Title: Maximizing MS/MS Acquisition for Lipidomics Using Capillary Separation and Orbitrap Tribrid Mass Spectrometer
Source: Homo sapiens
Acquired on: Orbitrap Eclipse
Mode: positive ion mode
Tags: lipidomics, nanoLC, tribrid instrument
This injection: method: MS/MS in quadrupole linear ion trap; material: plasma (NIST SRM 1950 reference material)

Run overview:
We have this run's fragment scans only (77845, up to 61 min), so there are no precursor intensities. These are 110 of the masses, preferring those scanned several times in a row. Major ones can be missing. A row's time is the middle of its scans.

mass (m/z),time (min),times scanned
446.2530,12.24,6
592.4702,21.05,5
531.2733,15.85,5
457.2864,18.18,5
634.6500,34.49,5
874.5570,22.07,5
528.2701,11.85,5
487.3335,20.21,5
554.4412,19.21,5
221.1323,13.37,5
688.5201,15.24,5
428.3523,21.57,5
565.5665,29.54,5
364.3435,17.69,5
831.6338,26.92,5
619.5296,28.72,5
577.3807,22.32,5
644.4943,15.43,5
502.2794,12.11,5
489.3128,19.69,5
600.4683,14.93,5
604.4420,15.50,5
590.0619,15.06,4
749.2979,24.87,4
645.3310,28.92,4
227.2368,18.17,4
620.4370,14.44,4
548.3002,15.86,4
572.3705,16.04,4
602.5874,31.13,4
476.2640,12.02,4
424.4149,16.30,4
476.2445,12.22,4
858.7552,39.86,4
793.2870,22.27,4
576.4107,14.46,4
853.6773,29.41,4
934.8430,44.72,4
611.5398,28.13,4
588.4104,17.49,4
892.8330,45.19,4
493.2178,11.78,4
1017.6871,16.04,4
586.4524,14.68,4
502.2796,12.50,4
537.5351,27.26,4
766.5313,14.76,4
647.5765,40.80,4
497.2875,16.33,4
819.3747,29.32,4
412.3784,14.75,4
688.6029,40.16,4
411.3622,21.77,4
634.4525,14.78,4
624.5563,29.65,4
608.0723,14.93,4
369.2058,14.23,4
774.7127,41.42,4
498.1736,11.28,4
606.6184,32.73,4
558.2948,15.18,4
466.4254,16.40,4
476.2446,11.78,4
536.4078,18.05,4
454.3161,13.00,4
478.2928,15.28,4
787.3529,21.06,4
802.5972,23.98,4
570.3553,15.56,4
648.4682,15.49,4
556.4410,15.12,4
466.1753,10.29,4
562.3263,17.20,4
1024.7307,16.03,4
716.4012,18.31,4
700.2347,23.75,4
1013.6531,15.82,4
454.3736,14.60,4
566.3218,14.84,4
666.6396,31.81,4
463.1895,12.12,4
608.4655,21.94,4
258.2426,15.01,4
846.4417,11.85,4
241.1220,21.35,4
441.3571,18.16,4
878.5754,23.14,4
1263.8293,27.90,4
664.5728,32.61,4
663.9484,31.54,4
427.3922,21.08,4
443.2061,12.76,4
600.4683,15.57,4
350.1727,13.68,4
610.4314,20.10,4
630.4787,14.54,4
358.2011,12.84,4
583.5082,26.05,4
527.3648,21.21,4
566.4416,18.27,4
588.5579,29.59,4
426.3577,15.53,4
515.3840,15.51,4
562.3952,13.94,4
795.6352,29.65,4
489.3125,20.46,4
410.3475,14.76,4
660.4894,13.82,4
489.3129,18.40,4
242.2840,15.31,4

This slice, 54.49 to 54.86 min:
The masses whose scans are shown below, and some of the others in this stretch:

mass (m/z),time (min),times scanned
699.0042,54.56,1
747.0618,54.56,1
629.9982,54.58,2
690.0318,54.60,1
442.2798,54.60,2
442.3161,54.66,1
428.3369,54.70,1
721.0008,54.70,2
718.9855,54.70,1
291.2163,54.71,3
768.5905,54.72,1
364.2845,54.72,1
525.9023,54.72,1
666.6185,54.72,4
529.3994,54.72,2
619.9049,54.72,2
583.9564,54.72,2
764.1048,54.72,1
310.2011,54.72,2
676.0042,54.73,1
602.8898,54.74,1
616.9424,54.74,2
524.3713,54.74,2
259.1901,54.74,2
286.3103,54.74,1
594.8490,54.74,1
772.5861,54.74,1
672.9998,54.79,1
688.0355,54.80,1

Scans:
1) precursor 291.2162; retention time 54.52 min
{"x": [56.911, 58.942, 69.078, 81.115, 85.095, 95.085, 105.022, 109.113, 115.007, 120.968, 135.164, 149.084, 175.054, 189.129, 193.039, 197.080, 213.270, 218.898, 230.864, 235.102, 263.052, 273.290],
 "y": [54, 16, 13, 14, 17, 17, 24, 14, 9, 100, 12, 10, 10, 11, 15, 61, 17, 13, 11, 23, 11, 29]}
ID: No confident match or formula.

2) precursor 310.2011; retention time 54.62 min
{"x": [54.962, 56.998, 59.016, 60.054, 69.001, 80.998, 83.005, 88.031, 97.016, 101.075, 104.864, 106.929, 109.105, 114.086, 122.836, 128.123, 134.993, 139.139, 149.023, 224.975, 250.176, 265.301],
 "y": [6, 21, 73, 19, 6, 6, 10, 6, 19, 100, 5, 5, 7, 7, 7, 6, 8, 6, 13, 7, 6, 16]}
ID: Tentative composition C17H28NO4+. Much of the strong signal is not assigned to this ion.

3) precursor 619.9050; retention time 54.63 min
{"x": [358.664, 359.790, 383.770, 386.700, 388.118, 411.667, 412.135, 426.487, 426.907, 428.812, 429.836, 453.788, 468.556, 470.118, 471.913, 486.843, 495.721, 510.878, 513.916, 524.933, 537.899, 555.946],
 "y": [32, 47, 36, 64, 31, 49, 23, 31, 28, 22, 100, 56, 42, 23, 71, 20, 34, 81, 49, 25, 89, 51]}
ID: Likely inorganic or metal-containing ion. Estimated probability 0.65.

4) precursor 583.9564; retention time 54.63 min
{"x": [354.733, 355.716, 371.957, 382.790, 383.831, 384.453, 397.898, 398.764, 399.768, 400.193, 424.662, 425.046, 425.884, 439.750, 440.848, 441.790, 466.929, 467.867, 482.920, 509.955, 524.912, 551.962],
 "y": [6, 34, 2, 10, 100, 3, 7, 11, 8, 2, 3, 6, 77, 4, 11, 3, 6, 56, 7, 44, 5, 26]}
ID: Likely inorganic or metal-containing ion. Estimated probability 0.65.

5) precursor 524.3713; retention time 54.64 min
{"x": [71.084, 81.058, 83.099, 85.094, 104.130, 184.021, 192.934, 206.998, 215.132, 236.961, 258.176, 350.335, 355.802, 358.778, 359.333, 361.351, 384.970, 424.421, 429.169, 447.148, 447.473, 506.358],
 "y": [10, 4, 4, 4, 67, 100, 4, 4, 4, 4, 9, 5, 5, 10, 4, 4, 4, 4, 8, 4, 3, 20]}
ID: Tentative composition C26H55NO7P+. A better scan would help confirm this. Much of the strong signal is not assigned to this ion.

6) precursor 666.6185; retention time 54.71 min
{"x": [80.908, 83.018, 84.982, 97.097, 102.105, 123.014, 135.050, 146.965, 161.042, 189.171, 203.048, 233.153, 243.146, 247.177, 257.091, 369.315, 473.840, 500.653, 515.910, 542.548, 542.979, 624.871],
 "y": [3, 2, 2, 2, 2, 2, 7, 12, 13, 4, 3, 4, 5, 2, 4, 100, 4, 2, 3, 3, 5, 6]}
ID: Formula candidates: C45H80NO2+, score 0.17.

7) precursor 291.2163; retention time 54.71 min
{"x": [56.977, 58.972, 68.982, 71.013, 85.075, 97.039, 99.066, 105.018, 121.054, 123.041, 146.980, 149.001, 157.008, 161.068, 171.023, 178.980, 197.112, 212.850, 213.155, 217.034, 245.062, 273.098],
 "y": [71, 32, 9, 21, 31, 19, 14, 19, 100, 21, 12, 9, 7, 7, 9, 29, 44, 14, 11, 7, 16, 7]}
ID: Unassigned.

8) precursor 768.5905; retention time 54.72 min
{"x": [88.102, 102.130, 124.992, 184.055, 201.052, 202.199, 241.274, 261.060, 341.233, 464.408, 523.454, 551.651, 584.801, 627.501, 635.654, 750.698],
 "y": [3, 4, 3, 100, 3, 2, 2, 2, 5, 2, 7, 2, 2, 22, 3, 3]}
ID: Tentative composition C44H83NO7P+. Much of the strong signal is not assigned to this ion.

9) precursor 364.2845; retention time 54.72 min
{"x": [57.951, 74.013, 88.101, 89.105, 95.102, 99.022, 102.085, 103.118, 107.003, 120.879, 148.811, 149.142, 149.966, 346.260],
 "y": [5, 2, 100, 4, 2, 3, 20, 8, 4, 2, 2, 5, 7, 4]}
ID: Tentative composition C22H38NO3+. Much of the strong signal is not assigned to this ion.

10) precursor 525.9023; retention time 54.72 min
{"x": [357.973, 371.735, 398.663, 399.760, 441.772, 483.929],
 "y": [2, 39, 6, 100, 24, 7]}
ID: Likely inorganic or metal-containing ion. A better scan would help confirm this. Estimated probability 0.78.

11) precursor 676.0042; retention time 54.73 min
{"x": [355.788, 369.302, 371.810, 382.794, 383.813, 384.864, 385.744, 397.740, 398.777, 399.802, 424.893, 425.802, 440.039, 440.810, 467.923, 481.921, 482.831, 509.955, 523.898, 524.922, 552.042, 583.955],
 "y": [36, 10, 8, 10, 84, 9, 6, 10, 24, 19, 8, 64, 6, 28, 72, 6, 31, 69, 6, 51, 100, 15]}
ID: Likely inorganic or metal-containing ion. Estimated probability 0.65.

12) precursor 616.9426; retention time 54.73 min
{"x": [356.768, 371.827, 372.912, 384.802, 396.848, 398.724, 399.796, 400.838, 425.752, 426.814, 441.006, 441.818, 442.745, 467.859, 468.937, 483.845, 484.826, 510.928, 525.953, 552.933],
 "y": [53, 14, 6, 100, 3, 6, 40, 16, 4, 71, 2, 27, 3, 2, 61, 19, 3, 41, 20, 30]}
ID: Likely inorganic or metal-containing ion. Estimated probability 0.65.

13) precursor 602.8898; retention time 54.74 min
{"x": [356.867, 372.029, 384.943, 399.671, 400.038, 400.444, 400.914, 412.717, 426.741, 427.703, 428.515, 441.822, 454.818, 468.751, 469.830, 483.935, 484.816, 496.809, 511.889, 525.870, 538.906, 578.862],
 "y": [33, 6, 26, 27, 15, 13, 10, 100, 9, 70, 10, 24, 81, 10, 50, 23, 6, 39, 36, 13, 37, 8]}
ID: Likely inorganic or metal-containing ion. Estimated probability 0.65.

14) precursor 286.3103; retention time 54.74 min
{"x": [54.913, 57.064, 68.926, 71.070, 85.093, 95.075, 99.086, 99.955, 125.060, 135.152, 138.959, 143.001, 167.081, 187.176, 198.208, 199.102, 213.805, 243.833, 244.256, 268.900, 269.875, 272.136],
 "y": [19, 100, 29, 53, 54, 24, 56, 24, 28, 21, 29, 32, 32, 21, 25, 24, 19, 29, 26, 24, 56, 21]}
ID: Tentative composition C18H40NO+. Much of the strong signal is not assigned to this ion.

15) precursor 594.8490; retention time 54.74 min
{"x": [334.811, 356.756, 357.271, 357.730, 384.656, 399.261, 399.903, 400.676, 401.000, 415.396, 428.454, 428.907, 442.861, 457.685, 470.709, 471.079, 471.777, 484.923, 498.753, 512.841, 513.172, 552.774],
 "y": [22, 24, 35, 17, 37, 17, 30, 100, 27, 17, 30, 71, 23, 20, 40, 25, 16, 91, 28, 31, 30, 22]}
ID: Likely inorganic or metal-containing ion. Estimated probability 0.65.

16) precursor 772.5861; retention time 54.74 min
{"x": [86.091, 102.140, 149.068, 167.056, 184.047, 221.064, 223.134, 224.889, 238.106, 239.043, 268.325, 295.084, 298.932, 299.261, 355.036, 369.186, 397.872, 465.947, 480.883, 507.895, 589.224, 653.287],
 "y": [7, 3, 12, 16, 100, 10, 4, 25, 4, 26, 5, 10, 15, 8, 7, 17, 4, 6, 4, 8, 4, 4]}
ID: Tentative composition C43H83NO8P+. Much of the strong signal is not assigned to this ion.

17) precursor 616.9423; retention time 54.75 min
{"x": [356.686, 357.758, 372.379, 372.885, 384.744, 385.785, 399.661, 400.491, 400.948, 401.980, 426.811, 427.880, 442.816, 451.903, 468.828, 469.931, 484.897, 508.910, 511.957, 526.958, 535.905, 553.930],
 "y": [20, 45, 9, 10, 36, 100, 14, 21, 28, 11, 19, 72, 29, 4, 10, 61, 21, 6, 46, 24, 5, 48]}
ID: Likely inorganic or metal-containing ion. Estimated probability 0.65.

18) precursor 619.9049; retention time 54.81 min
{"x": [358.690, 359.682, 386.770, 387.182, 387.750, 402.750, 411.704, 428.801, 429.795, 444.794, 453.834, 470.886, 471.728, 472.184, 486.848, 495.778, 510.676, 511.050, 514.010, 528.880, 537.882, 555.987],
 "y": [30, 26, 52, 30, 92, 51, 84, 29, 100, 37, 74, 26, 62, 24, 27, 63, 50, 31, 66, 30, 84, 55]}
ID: Likely inorganic or metal-containing ion. Estimated probability 0.65.

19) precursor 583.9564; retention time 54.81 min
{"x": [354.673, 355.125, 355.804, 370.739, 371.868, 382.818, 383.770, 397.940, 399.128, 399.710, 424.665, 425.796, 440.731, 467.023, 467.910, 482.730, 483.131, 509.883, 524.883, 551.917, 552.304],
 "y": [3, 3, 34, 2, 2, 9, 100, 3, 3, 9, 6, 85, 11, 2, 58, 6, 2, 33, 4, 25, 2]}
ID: Likely inorganic or metal-containing ion. Estimated probability 0.65.

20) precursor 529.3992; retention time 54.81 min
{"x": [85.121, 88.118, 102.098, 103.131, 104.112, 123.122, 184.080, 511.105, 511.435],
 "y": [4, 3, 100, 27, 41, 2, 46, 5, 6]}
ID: Tentative composition C32H53N2O4+. A better scan would help confirm this. Much of the strong signal is not assigned to this ion.

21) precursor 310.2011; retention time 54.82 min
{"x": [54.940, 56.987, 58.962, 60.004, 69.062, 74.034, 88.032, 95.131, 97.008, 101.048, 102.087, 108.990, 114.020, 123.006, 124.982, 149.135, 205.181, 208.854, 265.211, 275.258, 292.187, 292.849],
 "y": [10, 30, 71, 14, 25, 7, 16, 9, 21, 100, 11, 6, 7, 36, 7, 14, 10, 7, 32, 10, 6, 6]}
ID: Tentative composition C17H28NO4+. A better scan would help confirm this. Much of the strong signal is not assigned to this ion.

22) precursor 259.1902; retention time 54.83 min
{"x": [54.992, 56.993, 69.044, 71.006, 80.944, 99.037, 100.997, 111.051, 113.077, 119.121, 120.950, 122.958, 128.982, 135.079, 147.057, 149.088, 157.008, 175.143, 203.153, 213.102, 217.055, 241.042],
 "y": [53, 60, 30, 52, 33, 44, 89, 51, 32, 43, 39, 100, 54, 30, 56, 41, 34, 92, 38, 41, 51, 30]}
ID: Not annotated.

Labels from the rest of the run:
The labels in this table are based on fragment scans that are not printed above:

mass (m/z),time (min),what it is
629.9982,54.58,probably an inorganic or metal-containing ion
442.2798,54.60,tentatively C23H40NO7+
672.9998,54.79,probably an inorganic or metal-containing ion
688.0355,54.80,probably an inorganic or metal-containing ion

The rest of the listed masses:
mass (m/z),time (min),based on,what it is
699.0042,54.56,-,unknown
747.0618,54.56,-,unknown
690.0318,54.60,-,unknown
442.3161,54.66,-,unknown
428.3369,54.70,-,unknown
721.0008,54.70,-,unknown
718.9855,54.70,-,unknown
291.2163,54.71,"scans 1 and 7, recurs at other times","unknown (perhaps background, or a peak's tail)"
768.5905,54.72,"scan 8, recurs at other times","tentatively C44H83NO7P+ (the spectrum may be mixed) (perhaps background, or a peak's tail)"
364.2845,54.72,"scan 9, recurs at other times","tentatively C22H38NO3+ (the spectrum may be mixed) (perhaps background, or a peak's tail)"
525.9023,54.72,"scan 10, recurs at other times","probably an inorganic or metal-containing ion (perhaps background, or a peak's tail)"
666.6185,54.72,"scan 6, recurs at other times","unknown (perhaps background, or a peak's tail)"
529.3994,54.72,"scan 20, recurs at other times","tentatively C32H53N2O4+ (the spectrum may be mixed) (perhaps background, or a peak's tail)"
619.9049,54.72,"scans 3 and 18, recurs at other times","probably an inorganic or metal-containing ion (perhaps background, or a peak's tail)"
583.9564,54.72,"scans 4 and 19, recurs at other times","probably an inorganic or metal-containing ion (perhaps background, or a peak's tail)"
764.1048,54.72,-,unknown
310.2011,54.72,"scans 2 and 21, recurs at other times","tentatively C17H28NO4+ (the spectrum may be mixed) (perhaps background, or a peak's tail)"
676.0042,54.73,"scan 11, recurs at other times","probably an inorganic or metal-containing ion (perhaps background, or a peak's tail)"
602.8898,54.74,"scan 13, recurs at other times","probably an inorganic or metal-containing ion (perhaps background, or a peak's tail)"
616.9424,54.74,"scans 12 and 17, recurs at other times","probably an inorganic or metal-containing ion (perhaps background, or a peak's tail)"
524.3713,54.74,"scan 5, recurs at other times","tentatively C26H55NO7P+ (the spectrum may be mixed) (perhaps background, or a peak's tail)"
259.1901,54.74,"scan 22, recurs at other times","unknown (perhaps background, or a peak's tail)"
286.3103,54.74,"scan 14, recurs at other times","tentatively C18H40NO+ (the spectrum may be mixed) (perhaps background, or a peak's tail)"
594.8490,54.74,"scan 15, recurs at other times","probably an inorganic or metal-containing ion (perhaps background, or a peak's tail)"
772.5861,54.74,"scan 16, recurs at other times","tentatively C43H83NO8P+ (the spectrum may be mixed) (perhaps background, or a peak's tail)"